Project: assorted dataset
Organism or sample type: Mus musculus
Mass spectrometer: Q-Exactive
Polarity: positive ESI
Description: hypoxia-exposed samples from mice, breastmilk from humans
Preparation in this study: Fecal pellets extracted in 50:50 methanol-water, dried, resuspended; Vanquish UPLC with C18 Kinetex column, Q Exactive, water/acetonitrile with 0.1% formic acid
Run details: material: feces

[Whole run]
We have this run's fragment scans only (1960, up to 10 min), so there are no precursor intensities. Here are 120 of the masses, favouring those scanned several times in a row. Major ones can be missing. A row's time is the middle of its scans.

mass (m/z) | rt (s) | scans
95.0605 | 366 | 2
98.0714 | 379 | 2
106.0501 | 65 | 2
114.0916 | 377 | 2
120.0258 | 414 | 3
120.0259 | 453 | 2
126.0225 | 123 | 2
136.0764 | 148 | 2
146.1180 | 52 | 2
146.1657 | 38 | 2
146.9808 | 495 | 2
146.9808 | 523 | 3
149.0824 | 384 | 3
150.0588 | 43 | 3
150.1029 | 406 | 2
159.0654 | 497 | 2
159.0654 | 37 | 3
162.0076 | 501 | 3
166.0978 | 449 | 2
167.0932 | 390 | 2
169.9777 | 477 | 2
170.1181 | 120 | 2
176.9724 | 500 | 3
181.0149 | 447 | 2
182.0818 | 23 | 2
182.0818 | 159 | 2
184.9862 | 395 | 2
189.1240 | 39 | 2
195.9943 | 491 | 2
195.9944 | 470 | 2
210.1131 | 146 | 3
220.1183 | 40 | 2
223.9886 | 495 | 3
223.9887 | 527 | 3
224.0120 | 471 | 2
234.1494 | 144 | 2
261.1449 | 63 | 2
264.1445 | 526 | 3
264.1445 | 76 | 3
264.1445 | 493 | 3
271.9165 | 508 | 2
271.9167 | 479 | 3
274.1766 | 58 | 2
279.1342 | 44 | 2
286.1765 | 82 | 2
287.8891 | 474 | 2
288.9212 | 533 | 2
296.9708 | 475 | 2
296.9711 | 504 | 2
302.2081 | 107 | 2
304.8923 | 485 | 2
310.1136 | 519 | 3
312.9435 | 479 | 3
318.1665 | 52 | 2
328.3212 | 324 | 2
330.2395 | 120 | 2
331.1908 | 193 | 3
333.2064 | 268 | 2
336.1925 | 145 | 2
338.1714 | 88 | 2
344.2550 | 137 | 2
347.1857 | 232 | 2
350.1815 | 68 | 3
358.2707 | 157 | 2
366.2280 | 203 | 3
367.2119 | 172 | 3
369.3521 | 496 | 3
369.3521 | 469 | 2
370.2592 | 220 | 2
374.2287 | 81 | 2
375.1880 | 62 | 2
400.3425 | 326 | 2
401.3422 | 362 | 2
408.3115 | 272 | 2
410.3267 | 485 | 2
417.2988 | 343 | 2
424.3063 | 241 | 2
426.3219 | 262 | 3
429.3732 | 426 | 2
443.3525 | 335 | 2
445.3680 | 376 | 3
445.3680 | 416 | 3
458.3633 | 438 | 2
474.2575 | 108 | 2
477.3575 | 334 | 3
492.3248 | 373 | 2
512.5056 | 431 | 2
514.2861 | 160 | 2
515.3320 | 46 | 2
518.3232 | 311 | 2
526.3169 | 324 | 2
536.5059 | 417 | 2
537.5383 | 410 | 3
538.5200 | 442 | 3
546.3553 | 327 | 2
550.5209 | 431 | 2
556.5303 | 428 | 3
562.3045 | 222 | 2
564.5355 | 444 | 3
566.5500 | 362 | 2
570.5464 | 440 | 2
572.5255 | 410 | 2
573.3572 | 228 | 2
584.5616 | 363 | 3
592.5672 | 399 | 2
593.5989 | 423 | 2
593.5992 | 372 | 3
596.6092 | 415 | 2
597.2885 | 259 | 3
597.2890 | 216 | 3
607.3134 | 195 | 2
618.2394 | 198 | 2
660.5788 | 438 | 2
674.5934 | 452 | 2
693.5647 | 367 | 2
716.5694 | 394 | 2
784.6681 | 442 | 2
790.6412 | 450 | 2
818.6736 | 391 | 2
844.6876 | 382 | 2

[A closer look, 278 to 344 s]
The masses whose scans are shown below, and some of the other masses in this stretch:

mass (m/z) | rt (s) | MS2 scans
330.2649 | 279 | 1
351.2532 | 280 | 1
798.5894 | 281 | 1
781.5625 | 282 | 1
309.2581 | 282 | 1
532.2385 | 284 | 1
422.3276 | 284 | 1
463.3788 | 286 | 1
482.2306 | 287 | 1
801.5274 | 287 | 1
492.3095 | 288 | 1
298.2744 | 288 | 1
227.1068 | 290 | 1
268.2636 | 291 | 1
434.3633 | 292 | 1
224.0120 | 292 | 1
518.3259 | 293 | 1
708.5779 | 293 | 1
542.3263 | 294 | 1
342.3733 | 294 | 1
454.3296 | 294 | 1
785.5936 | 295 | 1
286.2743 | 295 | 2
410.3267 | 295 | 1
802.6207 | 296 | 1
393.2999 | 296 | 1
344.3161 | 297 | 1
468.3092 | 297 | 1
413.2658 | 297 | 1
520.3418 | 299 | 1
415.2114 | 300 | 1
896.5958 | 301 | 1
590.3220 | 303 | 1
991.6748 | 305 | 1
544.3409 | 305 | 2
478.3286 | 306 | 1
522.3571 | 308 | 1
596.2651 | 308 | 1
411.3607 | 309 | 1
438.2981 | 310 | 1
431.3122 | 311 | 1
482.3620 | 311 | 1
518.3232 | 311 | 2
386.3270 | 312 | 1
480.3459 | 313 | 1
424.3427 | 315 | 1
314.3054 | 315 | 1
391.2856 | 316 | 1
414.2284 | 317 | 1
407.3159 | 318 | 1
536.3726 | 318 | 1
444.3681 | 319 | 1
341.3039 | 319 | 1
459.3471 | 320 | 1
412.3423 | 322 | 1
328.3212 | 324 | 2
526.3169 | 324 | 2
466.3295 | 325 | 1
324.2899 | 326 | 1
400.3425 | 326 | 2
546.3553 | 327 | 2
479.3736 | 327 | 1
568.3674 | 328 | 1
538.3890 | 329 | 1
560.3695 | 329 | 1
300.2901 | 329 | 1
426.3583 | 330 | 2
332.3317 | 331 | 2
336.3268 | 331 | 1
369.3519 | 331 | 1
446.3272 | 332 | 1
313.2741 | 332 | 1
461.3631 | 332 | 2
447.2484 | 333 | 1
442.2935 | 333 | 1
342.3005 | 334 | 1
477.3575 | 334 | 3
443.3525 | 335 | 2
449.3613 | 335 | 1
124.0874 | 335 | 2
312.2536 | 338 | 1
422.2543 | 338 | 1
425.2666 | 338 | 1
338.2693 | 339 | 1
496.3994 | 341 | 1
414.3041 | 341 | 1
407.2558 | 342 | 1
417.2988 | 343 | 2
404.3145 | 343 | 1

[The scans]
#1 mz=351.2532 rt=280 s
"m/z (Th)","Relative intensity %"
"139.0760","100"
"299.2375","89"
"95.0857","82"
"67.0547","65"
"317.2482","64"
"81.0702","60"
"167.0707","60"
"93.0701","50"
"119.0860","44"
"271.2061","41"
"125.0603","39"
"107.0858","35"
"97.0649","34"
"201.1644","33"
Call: Ion formula C21H35O4+; adduct and structure open.
Annotated peaks: m/z 67.0547 C5H7+ | m/z 81.0702 C6H9+ | m/z 93.0701 C7H9+ | m/z 95.0857 C7H11+ | m/z 97.0649 C6H9O+ | m/z 107.0858 C8H11+ | m/z 119.0860 C9H11+ | m/z 125.0603 C7H9O2+ | m/z 139.0760 C8H11O2+ | m/z 167.0707 C9H11O3+ | m/z 201.1644 C15H21+ | m/z 271.2061 C19H27O+

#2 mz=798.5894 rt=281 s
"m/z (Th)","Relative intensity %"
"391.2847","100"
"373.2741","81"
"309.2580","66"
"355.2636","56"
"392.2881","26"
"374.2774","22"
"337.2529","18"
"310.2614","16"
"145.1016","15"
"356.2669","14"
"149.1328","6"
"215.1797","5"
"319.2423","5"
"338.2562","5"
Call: [2M+NH4]+ of C24H38O4; probably 12-Ketolithocholic acid, CC(CCC(=O)O)C1CCC2C3CCC4CC(O)CCC4(C)C3CC(=O)C12C or a near isomer. Class: Steroids and steroid derivatives. This ion alone may not settle the call.
Annotated peaks: m/z 145.1016 C11H13+ | m/z 149.1328 C11H17+ | m/z 215.1797 C16H23+ | m/z 309.2580 C23H33+ | m/z 319.2423 C24H31+ | m/z 337.2529 C24H33O+ | m/z 355.2636 C24H35O2+ | m/z 373.2741 C24H37O3+ | m/z 391.2847 C24H39O4+

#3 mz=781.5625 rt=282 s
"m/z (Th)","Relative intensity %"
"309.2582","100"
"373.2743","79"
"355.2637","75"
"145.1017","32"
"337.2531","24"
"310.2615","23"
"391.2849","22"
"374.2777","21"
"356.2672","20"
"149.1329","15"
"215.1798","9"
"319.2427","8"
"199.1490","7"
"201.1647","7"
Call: Appears at about the same time as scan 2, and together they fit one molecule, C24H38O4, as [2M+NH4]+ there and [2M+H]+ here. So this ion is probably C48H77O8+.
Annotated peaks: m/z 145.1017 C11H13+ | m/z 149.1329 C11H17+ | m/z 199.1490 C15H19+ | m/z 201.1647 C15H21+ | m/z 215.1798 C16H23+ | m/z 309.2582 C23H33+ | m/z 319.2427 C24H31+ | m/z 337.2531 C24H33O+ | m/z 355.2637 C24H35O2+ | m/z 373.2743 C24H37O3+ | m/z 391.2849 C24H39O4+

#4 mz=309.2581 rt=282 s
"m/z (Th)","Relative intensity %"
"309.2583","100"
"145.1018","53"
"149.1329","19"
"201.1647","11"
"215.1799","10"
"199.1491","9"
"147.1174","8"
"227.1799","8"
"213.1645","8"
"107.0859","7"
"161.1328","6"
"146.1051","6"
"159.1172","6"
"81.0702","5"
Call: Ion formula C23H33+; adduct and structure open. Possibly formed in the source.
Annotated peaks: m/z 81.0702 C6H9+ | m/z 107.0859 C8H11+ | m/z 145.1018 C11H13+ | m/z 147.1174 C11H15+ | m/z 149.1329 C11H17+ | m/z 159.1172 C12H15+ | m/z 161.1328 C12H17+ | m/z 199.1491 C15H19+ | m/z 201.1647 C15H21+ | m/z 213.1645 C16H21+ | m/z 215.1799 C16H23+ | m/z 227.1799 C17H23+ | m/z 309.2583 C23H33+ precursor

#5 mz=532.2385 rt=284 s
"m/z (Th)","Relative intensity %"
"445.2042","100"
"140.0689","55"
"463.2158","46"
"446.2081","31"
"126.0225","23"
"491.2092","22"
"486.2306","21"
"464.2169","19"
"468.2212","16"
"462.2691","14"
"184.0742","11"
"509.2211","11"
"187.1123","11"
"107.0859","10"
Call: By mass alone: 107.0859 C8H11+.

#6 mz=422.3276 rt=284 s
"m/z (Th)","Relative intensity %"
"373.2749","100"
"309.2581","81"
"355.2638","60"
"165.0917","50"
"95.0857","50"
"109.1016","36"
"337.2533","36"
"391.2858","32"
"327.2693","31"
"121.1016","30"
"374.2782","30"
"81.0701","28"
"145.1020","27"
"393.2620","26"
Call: Ion formula C25H44NO4+; adduct and structure open.
Annotated peaks: m/z 81.0701 C6H9+ | m/z 95.0857 C7H11+ | m/z 109.1016 C8H13+ | m/z 121.1016 C9H13+ | m/z 145.1020 C11H13+ | m/z 165.0917 C10H13O2+ | m/z 309.2581 C23H33+ | m/z 327.2693 C23H35O+ | m/z 337.2533 C24H33O+ | m/z 355.2638 C24H35O2+ | m/z 373.2749 C24H37O3+ | m/z 391.2858 C24H39O4+

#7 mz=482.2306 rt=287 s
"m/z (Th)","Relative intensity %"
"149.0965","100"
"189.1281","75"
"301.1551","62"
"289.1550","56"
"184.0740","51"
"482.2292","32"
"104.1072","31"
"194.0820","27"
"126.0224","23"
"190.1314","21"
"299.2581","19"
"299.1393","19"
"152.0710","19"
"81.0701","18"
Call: By mass alone: 152.0710 C8H10NO2+, 149.0965 C10H13O+, 104.1072 C5H14NO+, 81.0701 C6H9+. Possible markers: 104.1072 (choline).

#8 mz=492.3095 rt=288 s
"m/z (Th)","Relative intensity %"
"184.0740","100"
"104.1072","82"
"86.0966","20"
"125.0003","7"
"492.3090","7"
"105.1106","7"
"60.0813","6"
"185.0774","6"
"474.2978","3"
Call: Fragments are those of a lysophosphatidylcholine. Mass fits LPC 16:2, C24H46NO7P, as [M+H]+.
Annotated peaks: m/z 60.0813 C3H10N+ | m/z 86.0966 C5H12N+ | m/z 104.1072 C5H14NO+ | m/z 125.0003 C2H6O4P+ | m/z 184.0740 C5H15NO4P+ | m/z 492.3090 C24H47NO7P+ precursor

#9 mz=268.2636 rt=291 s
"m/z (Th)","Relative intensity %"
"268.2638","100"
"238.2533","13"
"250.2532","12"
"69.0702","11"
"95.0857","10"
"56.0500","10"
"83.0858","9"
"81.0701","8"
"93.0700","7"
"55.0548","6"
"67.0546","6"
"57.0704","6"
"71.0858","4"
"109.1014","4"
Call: Ion formula C17H34NO+; adduct and structure open.
Annotated peaks: m/z 55.0548 C4H7+ | m/z 56.0500 C3H6N+ | m/z 57.0704 C4H9+ | m/z 67.0546 C5H7+ | m/z 69.0702 C5H9+ | m/z 71.0858 C5H11+ | m/z 81.0701 C6H9+ | m/z 83.0858 C6H11+ | m/z 93.0700 C7H9+ | m/z 95.0857 C7H11+ | m/z 109.1014 C8H13+ | m/z 238.2533 C16H32N+ | m/z 250.2532 C17H32N+ | m/z 268.2638 C17H34NO+ precursor

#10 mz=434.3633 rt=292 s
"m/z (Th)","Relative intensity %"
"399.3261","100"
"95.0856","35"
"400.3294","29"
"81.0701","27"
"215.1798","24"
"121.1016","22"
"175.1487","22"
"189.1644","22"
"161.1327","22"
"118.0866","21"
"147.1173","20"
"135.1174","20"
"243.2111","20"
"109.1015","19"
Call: Ion formula C27H48NO3+; adduct and structure open. Class: Steroids and steroid derivatives.
Annotated peaks: m/z 81.0701 C6H9+ | m/z 95.0856 C7H11+ | m/z 109.1015 C8H13+ | m/z 121.1016 C9H13+ | m/z 135.1174 C10H15+ | m/z 147.1173 C11H15+ | m/z 161.1327 C12H17+ | m/z 175.1487 C13H19+ | m/z 189.1644 C14H21+ | m/z 215.1798 C16H23+ | m/z 243.2111 C18H27+ | m/z 399.3261 C27H43O2+

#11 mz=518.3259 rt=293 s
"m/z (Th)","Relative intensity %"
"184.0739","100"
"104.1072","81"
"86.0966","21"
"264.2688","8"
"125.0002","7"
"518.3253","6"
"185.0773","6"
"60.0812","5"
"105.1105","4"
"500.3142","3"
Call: LPC 18:3, C26H48NO7P, [M+H]+; lysophosphatidylcholine by its class-specific fragments.
Annotated peaks: m/z 60.0812 C3H10N+ | m/z 86.0966 C5H12N+ | m/z 104.1072 C5H14NO+ | m/z 125.0002 C2H6O4P+ | m/z 184.0739 C5H15NO4P+ | m/z 264.2688 C18H34N+ | m/z 518.3253 C26H49NO7P+ precursor

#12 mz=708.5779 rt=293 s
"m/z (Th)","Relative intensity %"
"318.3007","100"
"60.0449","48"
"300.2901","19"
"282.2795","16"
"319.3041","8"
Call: Tentative composition C42H78NO7+.
Annotated peaks: m/z 60.0449 C2H6NO+ | m/z 282.2795 C18H36NO+ | m/z 300.2901 C18H38NO2+ | m/z 318.3007 C18H40NO3+
Chance of each structure for C42H77NO7 [M+H]+: CCCCCCCCCCCCCCC(O)C(O)C(CO)NC(=O)CCC(C)C1CCC2C3C(O)CC4CC(O)CCC4(C)C3CC(O)C12C (in silico) (0.11) | CCCCCCCCCCCCCCC(O)C(O)C(CO)NC(=O)CCC(C)C1CCC2C3C(O)C(O)C4CC(O)CCC4(C)C3CCC12C (in silico) (0.05) | not listed (0.84)

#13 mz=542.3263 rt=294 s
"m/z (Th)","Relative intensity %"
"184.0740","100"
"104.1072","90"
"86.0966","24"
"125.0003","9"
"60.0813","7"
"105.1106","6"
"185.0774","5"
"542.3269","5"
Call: Level 3: LPC 20:5 | C28H48NO7P | [M+H]+. Double-bond position and branching are not determined.
Annotated peaks: m/z 60.0813 C3H10N+ | m/z 86.0966 C5H12N+ | m/z 104.1072 C5H14NO+ | m/z 125.0003 C2H6O4P+ | m/z 184.0740 C5H15NO4P+ | m/z 542.3269 C28H49NO7P+ precursor

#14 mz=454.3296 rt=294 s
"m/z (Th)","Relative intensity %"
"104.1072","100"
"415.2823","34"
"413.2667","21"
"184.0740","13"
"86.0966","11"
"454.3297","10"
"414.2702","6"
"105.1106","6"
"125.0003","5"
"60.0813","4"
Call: Likely the lipid LPC O-14:0 (C22H48NO6P, [M+H]+).
Annotated peaks: m/z 60.0813 C3H10N+ | m/z 86.0966 C5H12N+ | m/z 104.1072 C5H14NO+ | m/z 125.0003 C2H6O4P+ | m/z 184.0740 C5H15NO4P+ | m/z 454.3297 C22H49NO6P+ precursor

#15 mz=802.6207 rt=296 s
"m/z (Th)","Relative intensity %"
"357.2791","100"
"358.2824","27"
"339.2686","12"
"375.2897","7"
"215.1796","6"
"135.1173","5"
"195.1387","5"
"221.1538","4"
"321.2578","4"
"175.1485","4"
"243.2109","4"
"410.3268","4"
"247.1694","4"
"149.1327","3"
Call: Ion formula C48H84NO8+; adduct and structure open. This ion alone may not settle the call.
Annotated peaks: m/z 135.1173 C10H15+ | m/z 175.1485 C13H19+ | m/z 195.1387 C12H19O2+ | m/z 215.1796 C16H23+ | m/z 221.1538 C14H21O2+ | m/z 321.2578 C24H33+ | m/z 339.2686 C24H35O+ | m/z 357.2791 C24H37O2+ | m/z 375.2897 C24H39O3+

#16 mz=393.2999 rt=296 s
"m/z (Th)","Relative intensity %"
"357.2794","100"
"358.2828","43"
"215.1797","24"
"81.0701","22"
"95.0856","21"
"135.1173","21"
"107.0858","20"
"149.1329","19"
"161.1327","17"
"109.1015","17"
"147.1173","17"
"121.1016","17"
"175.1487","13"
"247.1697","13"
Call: Tentatively Deoxycholic acid, CC(CCC(=O)O)C1CCC2C3CCC4CC(O)CCC4(C)C3CC(O)C12C or a related isomer (C24H40O4, [M+H]+). Class: Steroids and steroid derivatives.
Annotated peaks: m/z 81.0701 C6H9+ | m/z 95.0856 C7H11+ | m/z 107.0858 C8H11+ | m/z 109.1015 C8H13+ | m/z 121.1016 C9H13+ | m/z 135.1173 C10H15+ | m/z 147.1173 C11H15+ | m/z 149.1329 C11H17+ | m/z 161.1327 C12H17+ | m/z 175.1487 C13H19+ | m/z 215.1797 C16H23+ | m/z 247.1697 C16H23O2+ | m/z 357.2794 C24H37O2+
Chance of each structure for C24H40O4 [M+H]+: Deoxycholic acid, CC(CCC(=O)O)C1CCC2C3CCC4CC(O)CCC4(C)C3CC(O)C12C (0.38) | Hyodeoxycholic acid, CC(CCC(=O)O)C1CCC2C3CC(O)C4CC(O)CCC4(C)C3CCC12C (0.11) | ChenoDeoxyCholic acid, CC(CCC(=O)O)C1CCC2C3C(O)CC4CC(O)CCC4(C)C3CCC12C (0.11) | CC(CCC(=O)O)C1CCC2C3CCC4CC(O)CCC4(C)C3C(O)CC12C (0.04) | not listed (0.36)

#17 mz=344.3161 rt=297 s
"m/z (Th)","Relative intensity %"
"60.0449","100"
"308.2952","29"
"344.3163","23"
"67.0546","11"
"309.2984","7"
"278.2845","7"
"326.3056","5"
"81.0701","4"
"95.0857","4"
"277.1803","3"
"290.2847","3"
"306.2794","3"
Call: Likely formula C20H41NO3 ([M+H]+, ion C20H42NO3+).
Annotated peaks: m/z 60.0449 C2H6NO+ | m/z 67.0546 C5H7+ | m/z 81.0701 C6H9+ | m/z 278.2845 C19H36N+ | m/z 308.2952 C20H38NO+ | m/z 326.3056 C20H40NO2+ | m/z 344.3163 C20H42NO3+ precursor

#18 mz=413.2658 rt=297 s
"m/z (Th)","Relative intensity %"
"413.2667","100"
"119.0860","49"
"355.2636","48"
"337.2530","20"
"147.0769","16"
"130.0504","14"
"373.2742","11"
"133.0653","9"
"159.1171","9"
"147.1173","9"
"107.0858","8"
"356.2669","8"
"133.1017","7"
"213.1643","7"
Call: Likely formula C24H38O4 ([M+Na]+, ion C24H38NaO4+). Class: Steroids and steroid derivatives.
Annotated peaks: m/z 107.0858 C8H11+ | m/z 119.0860 C9H11+ | m/z 133.0653 C9H9O+ | m/z 133.1017 C10H13+ | m/z 147.1173 C11H15+ | m/z 159.1171 C12H15+ | m/z 213.1643 C16H21+ | m/z 337.2530 C24H33O+ | m/z 355.2636 C24H35O2+ | m/z 373.2742 C24H37O3+ | m/z 413.2667 C24H38NaO4+ precursor
Chance of each structure for C24H38O4 [M+Na]+: Apocholic acid, CC(CCC(=O)O)C1CCC2=C3CCC4CC(O)CCC4(C)C3CC(O)C21C (0.21) | 3a,7k-chenodeoxy-cholic-acid, CC(CCC(=O)O)C1CCC2C3C(=O)CC4CC(O)CCC4(C)C3CCC12C (0.19) | 6beta-Hydroxy-3-oxo-5beta-cholan-24-oic Acid, CC(CCC(=O)O)C1CCC2C3CC(O)C4CC(=O)CCC4(C)C3CCC12C (0.06) | 3beta-Hydroxy-11-oxo-5beta-cholan-24-oic Acid, CC(CCC(=O)O)C1CCC2C3CCC4CC(O)CCC4(C)C3C(=O)CC12C (0.06) | not listed (0.48)

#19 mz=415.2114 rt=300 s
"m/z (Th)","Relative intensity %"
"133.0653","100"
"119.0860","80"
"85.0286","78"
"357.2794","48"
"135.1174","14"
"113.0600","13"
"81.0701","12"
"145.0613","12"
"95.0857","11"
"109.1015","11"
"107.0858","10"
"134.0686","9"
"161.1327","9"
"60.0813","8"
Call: Tentative composition C24H31O6+.
Annotated peaks: m/z 81.0701 C6H9+ | m/z 85.0286 C4H5O2+ | m/z 95.0857 C7H11+ | m/z 107.0858 C8H11+ | m/z 109.1015 C8H13+ | m/z 113.0600 C6H9O2+ | m/z 119.0860 C9H11+ | m/z 133.0653 C9H9O+ | m/z 135.1174 C10H15+ | m/z 161.1327 C12H17+
Chance of each structure for C24H30O6 [M+H]+: Dimethyldibenzylidene sorbitol, Cc1ccc(C2OC3COC(c4ccc(C)c(C)c4)OC3C(C(O)CO)O2)cc1C (0.15) | CCc1ccc(C2OC3COC(c4ccc(CC)cc4)OC3C(C(O)CO)O2)cc1 (0.11) | Cc1cc(C)cc(C2OC3COC(c4cc(C)cc(C)c4)OC3C(C(O)CO)O2)c1 (0.05) | Cc1ccc(C2OC3COC(c4ccc(C)cc4C)OC3C(C(O)CO)O2)c(C)c1 (0.04) | Cc1ccc(C)c(C2OC3COC(c4cc(C)ccc4C)OC3C(C(O)CO)O2)c1 (0.04) | not listed (0.61)

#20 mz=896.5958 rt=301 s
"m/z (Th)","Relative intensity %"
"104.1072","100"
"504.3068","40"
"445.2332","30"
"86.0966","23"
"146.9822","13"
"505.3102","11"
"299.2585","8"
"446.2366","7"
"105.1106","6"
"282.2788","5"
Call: By mass alone: 104.1072 C5H14NO+, 86.0966 C5H12N+. Possible markers: 104.1072 (choline).

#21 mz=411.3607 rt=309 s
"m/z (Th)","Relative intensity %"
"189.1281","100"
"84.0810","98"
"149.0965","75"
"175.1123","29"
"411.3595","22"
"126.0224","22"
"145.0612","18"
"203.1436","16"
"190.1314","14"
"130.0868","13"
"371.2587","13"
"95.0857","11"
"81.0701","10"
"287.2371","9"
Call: By mass alone: 149.0965 C10H13O+, 145.0612 C5H9N2O3+, 130.0868 C6H12NO2+, 95.0857 C7H11+, 84.0810 C5H10N+, 81.0701 C6H9+. Possible markers: 84.0810 (lysine or pipecolate immonium).

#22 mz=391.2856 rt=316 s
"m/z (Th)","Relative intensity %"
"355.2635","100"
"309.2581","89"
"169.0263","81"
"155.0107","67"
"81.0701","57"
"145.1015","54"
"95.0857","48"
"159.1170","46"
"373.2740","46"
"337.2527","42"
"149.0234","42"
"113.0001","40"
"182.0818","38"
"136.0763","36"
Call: Tentative composition C24H39O4+. Class: Steroids and steroid derivatives.
Annotated peaks: m/z 81.0701 C6H9+ | m/z 95.0857 C7H11+ | m/z 145.1015 C11H13+ | m/z 149.0234 C8H5O3+ | m/z 159.1170 C12H15+ | m/z 309.2581 C23H33+ | m/z 337.2527 C24H33O+ | m/z 355.2635 C24H35O2+ | m/z 373.2740 C24H37O3+

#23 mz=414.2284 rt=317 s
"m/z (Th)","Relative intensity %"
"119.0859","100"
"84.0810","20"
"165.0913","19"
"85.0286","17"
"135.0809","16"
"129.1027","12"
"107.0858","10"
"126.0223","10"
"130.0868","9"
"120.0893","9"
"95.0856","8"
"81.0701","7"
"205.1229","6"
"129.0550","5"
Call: Likely formula C24H28O5 ([M+NH4]+, ion C24H32NO5+). A better scan would help confirm this.
Annotated peaks: m/z 81.0701 C6H9+ | m/z 85.0286 C4H5O2+ | m/z 95.0856 C7H11+ | m/z 107.0858 C8H11+ | m/z 119.0859 C9H11+ | m/z 129.0550 C6H9O3+ | m/z 135.0809 C9H11O+ | m/z 165.0913 C10H13O2+ | m/z 205.1229 C13H17O2+

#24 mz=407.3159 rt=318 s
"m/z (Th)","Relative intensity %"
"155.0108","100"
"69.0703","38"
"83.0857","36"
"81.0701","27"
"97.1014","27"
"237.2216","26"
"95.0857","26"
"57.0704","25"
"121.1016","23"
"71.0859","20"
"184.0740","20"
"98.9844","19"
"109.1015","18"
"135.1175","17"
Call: By mass alone: 135.1175 C10H15+, 121.1016 C9H13+, 109.1015 C8H13+, 97.1014 C7H13+, 95.0857 C7H11+, 83.0857 C6H11+, 81.0701 C6H9+, 71.0859 C5H11+, 69.0703 C5H9+, 57.0704 C4H9+.

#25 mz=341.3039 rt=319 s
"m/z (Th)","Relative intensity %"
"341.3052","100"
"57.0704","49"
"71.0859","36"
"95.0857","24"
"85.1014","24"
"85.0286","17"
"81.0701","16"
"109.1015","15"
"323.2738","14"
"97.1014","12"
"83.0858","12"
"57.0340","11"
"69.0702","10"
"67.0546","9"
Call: Likely the lipid MG 18:0 (C21H42O4, [M+H-H2O]+).
Annotated peaks: m/z 57.0340 C3H5O+ | m/z 57.0704 C4H9+ | m/z 67.0546 C5H7+ | m/z 69.0702 C5H9+ | m/z 71.0859 C5H11+ | m/z 81.0701 C6H9+ | m/z 83.0858 C6H11+ | m/z 85.0286 C4H5O2+ | m/z 85.1014 C6H13+ | m/z 95.0857 C7H11+ | m/z 97.1014 C7H13+ | m/z 109.1015 C8H13+ | m/z 341.3052 C21H41O3+ precursor

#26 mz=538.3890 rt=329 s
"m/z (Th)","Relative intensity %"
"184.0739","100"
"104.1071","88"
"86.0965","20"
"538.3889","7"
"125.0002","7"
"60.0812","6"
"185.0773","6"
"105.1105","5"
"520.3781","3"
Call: lysophosphatidylcholine; LPC 19:0; C27H56NO7P; [M+H]+. Branching and the place of the chain on the backbone are not determined.
Annotated peaks: m/z 60.0812 C3H10N+ | m/z 86.0965 C5H12N+ | m/z 104.1071 C5H14NO+ | m/z 125.0002 C2H6O4P+ | m/z 184.0739 C5H15NO4P+ | m/z 538.3889 C27H57NO7P+ precursor

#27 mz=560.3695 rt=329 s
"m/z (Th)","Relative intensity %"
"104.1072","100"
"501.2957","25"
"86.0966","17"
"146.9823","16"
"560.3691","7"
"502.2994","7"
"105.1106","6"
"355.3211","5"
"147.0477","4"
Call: Comes out with scan 26, and the two masses fit one molecule, C27H56NO7P, as [M+H]+ there and [M+Na]+ here. Likely the lipid LPC 19:0 (C27H56NO7P, [M+Na]+).
Annotated peaks: m/z 86.0966 C5H12N+ | m/z 104.1072 C5H14NO+ | m/z 146.9823 C2H5NaO4P+ | m/z 355.3211 C22H43O3+ | m/z 501.2957 C24H47NaO7P+ | m/z 560.3691 C27H56NNaO7P+ precursor

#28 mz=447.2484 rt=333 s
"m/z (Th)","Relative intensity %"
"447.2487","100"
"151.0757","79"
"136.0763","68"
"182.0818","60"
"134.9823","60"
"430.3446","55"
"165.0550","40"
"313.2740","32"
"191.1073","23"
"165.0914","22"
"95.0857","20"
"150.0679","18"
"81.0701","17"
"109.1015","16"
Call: Likely formula C20H41O7P ([M+Na]+, ion C20H41NaO7P+). A better scan would help confirm this.
Annotated peaks: m/z 81.0701 C6H9+ | m/z 95.0857 C7H11+ | m/z 109.1015 C8H13+ | m/z 134.9823 CH5NaO4P+ | m/z 150.0679 C9H10O2+• | m/z 151.0757 C9H11O2+ | m/z 165.0550 C9H9O3+ | m/z 165.0914 C10H13O2+ | m/z 191.1073 C12H15O2+ | m/z 313.2740 C19H37O3+ | m/z 447.2487 C20H41NaO7P+ precursor
Chance of each structure for C20H41O7P [M+Na]+: CCCCCCCCCCCCCCCC(=O)OCC(O)COP(=O)(O)OC (0.32) | not listed (0.68)

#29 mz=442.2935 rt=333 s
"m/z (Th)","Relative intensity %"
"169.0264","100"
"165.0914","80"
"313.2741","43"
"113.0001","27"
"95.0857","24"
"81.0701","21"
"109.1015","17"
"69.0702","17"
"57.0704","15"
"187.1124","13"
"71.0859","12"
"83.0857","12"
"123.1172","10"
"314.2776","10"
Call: Comes out with scan 28, and together they fit one molecule, C20H41O7P, as [M+Na]+ there and [M+NH4]+ here. Tentatively CCCCCCCCCCCCCCCC(=O)OCC(O)COP(=O)(O)OC or a related isomer (C20H41O7P, [M+NH4]+).
Annotated peaks: m/z 57.0704 C4H9+ | m/z 69.0702 C5H9+ | m/z 71.0859 C5H11+ | m/z 81.0701 C6H9+ | m/z 83.0857 C6H11+ | m/z 95.0857 C7H11+ | m/z 109.1015 C8H13+ | m/z 113.0001 CH6O4P+ | m/z 123.1172 C9H15+ | m/z 165.0914 C10H13O2+ | m/z 169.0264 C4H10O5P+ | m/z 187.1124 C13H15O+ | m/z 313.2741 C19H37O3+

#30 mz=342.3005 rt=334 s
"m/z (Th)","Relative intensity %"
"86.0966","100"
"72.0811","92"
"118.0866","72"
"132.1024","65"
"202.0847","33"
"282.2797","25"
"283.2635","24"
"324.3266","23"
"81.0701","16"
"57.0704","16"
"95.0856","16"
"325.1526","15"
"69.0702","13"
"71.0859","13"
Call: Tentatively 2-(pentadecanoylamino)pentanoic acid, CCCCCCCCCCCCCCC(=O)NC(CCC)C(=O)O or a related isomer (C20H39NO3, [M+H]+). Class: Carboxylic acids and derivatives.
Annotated peaks: m/z 57.0704 C4H9+ | m/z 69.0702 C5H9+ | m/z 71.0859 C5H11+ | m/z 72.0811 C4H10N+ | m/z 81.0701 C6H9+ | m/z 86.0966 C5H12N+ | m/z 95.0856 C7H11+ | m/z 118.0866 C5H12NO2+ | m/z 132.1024 C6H14NO2+ | m/z 282.2797 C18H36NO+ | m/z 283.2635 C18H35O2+

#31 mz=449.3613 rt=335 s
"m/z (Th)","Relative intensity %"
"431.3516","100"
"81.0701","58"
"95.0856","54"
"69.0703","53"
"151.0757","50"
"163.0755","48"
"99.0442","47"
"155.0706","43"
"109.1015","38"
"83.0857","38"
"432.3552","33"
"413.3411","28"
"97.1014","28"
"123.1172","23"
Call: Tentative formulas, best first: C28H49O4+ 0.86; C26H50NaO4+ 0.12. Under C28H49O4+: fragments: 431.3516 C28H47O3+, 413.3411 C28H45O2+, 163.0755 C10H11O2+, 155.0706 C8H11O3+, 151.0757 C9H11O2+, 123.1172 C9H15+, 109.1015 C8H13+, 99.0442 C5H7O2+, 97.1014 C7H13+, 95.0856 C7H11+, 83.0857 C6H11+, 81.0701 C6H9+, 69.0703 C5H9+. Precursor loses H2O to 431.3516, 2 H2O to 413.3411.

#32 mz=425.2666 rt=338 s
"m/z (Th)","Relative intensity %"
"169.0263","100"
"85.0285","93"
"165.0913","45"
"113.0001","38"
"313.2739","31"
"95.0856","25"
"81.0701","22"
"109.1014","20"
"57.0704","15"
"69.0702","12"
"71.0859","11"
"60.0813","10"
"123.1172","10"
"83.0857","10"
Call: Tentative composition C20H42O7P+.
Annotated peaks: m/z 57.0704 C4H9+ | m/z 69.0702 C5H9+ | m/z 71.0859 C5H11+ | m/z 81.0701 C6H9+ | m/z 83.0857 C6H11+ | m/z 85.0285 C4H5O2+ | m/z 95.0856 C7H11+ | m/z 109.1014 C8H13+ | m/z 113.0001 CH6O4P+ | m/z 123.1172 C9H15+ | m/z 165.0913 C10H13O2+ | m/z 169.0263 C4H10O5P+ | m/z 313.2739 C19H37O3+
Chance of each structure for C20H41O7P [M+H]+: CCCCCCCCCCCCCCCC(=O)OCC(O)COP(=O)(O)OC (0.47) | not listed (0.53)

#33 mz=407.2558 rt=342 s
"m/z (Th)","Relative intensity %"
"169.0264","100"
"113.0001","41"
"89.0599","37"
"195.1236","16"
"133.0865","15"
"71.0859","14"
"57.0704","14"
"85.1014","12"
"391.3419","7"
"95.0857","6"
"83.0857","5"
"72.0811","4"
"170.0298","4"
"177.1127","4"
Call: Likely formula C20H39O6P ([M+H]+, ion C20H40O6P+). A better scan would help confirm this.
Annotated peaks: m/z 57.0704 C4H9+ | m/z 71.0859 C5H11+ | m/z 83.0857 C6H11+ | m/z 85.1014 C6H13+ | m/z 89.0599 C4H9O2+ | m/z 95.0857 C7H11+ | m/z 113.0001 CH6O4P+ | m/z 133.0865 C6H13O3+ | m/z 169.0264 C4H10O5P+
Chance of each structure: CCCCCCCCCCCCCCCC(=O)OCC1COP(=O)(OC)O1 as [M+H]+ (in silico) (0.11) | CCCCCCCCCCCCCCCC(=O)OCC(O)COP(=O)(O)OC as [M+H-H2O]+ (0.06) | not listed (0.83)

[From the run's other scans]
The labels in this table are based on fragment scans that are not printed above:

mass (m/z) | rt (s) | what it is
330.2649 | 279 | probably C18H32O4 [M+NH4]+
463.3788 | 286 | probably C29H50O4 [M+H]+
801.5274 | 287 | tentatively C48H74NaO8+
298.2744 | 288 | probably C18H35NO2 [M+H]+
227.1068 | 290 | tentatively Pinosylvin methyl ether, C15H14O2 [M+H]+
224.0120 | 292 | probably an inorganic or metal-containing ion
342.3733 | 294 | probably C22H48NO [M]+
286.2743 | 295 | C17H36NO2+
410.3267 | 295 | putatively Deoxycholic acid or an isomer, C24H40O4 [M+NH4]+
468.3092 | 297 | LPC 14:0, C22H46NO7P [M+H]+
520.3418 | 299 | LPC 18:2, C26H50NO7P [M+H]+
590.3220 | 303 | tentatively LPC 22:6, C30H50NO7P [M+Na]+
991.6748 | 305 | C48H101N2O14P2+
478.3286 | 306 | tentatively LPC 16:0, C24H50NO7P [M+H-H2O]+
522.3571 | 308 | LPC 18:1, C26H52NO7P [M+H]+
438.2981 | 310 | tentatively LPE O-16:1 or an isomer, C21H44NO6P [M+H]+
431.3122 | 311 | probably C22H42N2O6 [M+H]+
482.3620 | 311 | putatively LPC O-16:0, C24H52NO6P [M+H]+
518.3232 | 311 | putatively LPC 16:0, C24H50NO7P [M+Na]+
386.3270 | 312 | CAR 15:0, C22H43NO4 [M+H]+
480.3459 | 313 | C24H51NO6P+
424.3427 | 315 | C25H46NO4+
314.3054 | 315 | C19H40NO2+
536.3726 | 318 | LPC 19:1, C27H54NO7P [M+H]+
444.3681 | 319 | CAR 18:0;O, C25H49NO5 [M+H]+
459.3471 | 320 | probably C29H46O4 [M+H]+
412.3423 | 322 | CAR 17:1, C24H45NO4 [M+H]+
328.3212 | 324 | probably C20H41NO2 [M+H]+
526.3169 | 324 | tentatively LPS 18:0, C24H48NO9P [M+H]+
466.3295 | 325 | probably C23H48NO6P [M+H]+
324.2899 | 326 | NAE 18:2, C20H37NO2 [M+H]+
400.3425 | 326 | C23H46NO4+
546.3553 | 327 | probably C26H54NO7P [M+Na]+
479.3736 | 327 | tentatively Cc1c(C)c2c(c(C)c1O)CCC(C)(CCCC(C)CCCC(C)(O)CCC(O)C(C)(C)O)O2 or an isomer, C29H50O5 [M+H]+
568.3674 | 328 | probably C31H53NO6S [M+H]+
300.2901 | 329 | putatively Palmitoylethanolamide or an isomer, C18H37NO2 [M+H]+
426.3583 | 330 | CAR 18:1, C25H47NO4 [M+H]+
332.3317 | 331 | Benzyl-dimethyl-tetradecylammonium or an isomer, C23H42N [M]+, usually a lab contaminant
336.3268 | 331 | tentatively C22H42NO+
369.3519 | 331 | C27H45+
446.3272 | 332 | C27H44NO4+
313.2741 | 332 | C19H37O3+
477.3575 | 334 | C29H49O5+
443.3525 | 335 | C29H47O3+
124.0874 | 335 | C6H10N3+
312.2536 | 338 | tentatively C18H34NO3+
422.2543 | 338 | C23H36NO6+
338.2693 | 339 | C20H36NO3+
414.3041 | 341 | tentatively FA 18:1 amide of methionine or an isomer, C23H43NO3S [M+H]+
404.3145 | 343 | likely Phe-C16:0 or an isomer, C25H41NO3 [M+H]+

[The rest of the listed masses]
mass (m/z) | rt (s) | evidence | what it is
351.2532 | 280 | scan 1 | C21H35O4+
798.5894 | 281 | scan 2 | likely 12-Ketolithocholic acid or an isomer, C24H38O4 [2M+NH4]+
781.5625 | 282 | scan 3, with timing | probably [2M+H]+ of the molecule that gives 798.5894 (likely 12-Ketolithocholic acid or an isomer)
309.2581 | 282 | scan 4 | probably C23H33+
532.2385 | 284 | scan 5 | unknown
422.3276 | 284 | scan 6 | C25H44NO4+
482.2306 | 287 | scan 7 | unknown
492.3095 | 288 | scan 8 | LPC 16:2, C24H46NO7P [M+H]+
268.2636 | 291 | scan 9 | C17H34NO+
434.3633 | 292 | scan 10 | C27H48NO3+
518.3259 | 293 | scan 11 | LPC 18:3, C26H48NO7P [M+H]+
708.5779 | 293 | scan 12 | tentatively C42H78NO7+
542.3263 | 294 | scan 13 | LPC 20:5, C28H48NO7P [M+H]+
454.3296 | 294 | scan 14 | likely LPC O-14:0, C22H48NO6P [M+H]+
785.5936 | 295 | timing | probably [2M+H]+ of the molecule that gives 410.3267 (putatively Deoxycholic acid or an isomer)
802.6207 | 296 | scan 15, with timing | probably [2M+NH4]+ of the molecule that gives 410.3267 (putatively Deoxycholic acid or an isomer)
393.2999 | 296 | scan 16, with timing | probably [M+H]+ of the molecule that gives 410.3267 (putatively Deoxycholic acid or an isomer)
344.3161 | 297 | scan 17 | probably C20H41NO3 [M+H]+
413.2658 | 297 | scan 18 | probably C24H38O4 [M+Na]+
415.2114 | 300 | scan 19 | tentatively C24H31O6+
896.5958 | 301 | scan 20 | unknown
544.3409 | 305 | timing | probably [M+Na]+ of the molecule that gives 522.3571 (LPC 18:1)
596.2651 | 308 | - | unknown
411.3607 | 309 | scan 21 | unknown
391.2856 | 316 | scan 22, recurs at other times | tentatively C24H39O4+ (perhaps background, or a peak's tail)
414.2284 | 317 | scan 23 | probably C24H28O5 [M+NH4]+
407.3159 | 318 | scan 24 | unknown
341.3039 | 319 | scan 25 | likely MG 18:0, C21H42O4 [M+H-H2O]+
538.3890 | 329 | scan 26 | LPC 19:0, C27H56NO7P [M+H]+
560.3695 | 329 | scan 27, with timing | probably [M+Na]+ of the molecule that gives 538.3890 (LPC 19:0)
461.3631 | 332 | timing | probably [M+H-H2O]+ of the molecule that gives 479.3736 (C29H50O5)
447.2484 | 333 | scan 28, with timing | probably [M+Na]+ of the molecule that gives 442.2935 (tentatively CCCCCCCCCCCCCCCC(=O)OCC(O)COP(=O)(O)OC or an isomer)
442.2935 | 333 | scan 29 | tentatively CCCCCCCCCCCCCCCC(=O)OCC(O)COP(=O)(O)OC or an isomer, C20H41O7P [M+NH4]+
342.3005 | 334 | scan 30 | tentatively 2-(pentadecanoylamino)pentanoic acid or an isomer, C20H39NO3 [M+H]+
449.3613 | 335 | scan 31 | unknown
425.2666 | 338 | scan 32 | tentatively C20H42O7P+
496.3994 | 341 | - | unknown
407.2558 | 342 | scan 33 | probably C20H39O6P [M+H]+
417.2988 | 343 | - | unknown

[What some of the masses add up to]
- At 281 s, 2 masses probably come from one molecule, likely 12-Ketolithocholic acid or an isomer (C24H38O4): 798.5894 [2M+NH4]+ and 781.5625 [2M+H]+.
- At 295 s, 4 masses probably come from one molecule, putatively Deoxycholic acid or an isomer (C24H40O4): 410.3267 [M+NH4]+, 393.2999 [M+H]+, 785.5936 [2M+H]+ and 802.6207 [2M+NH4]+.
- At 308 s, 2 masses probably come from one molecule, LPC 18:1 (C26H52NO7P): 522.3571 [M+H]+ and 544.3409 [M+Na]+.
- At 327 s, 2 masses probably come from one molecule, tentatively Cc1c(C)c2c(c(C)c1O)CCC(C)(CCCC(C)CCCC(C)(O)CCC(O)C(C)(C)O)O2 or an isomer (C29H50O5): 479.3736 [M+H]+ and 461.3631 [M+H-H2O]+.
- At 329 s, 2 masses probably come from one molecule, LPC 19:0 (C27H56NO7P): 538.3890 [M+H]+ and 560.3695 [M+Na]+.
- At 333 s, 2 masses probably come from one molecule, tentatively CCCCCCCCCCCCCCCC(=O)OCC(O)COP(=O)(O)OC or an isomer (C20H41O7P): 442.2935 [M+NH4]+ and 447.2484 [M+Na]+.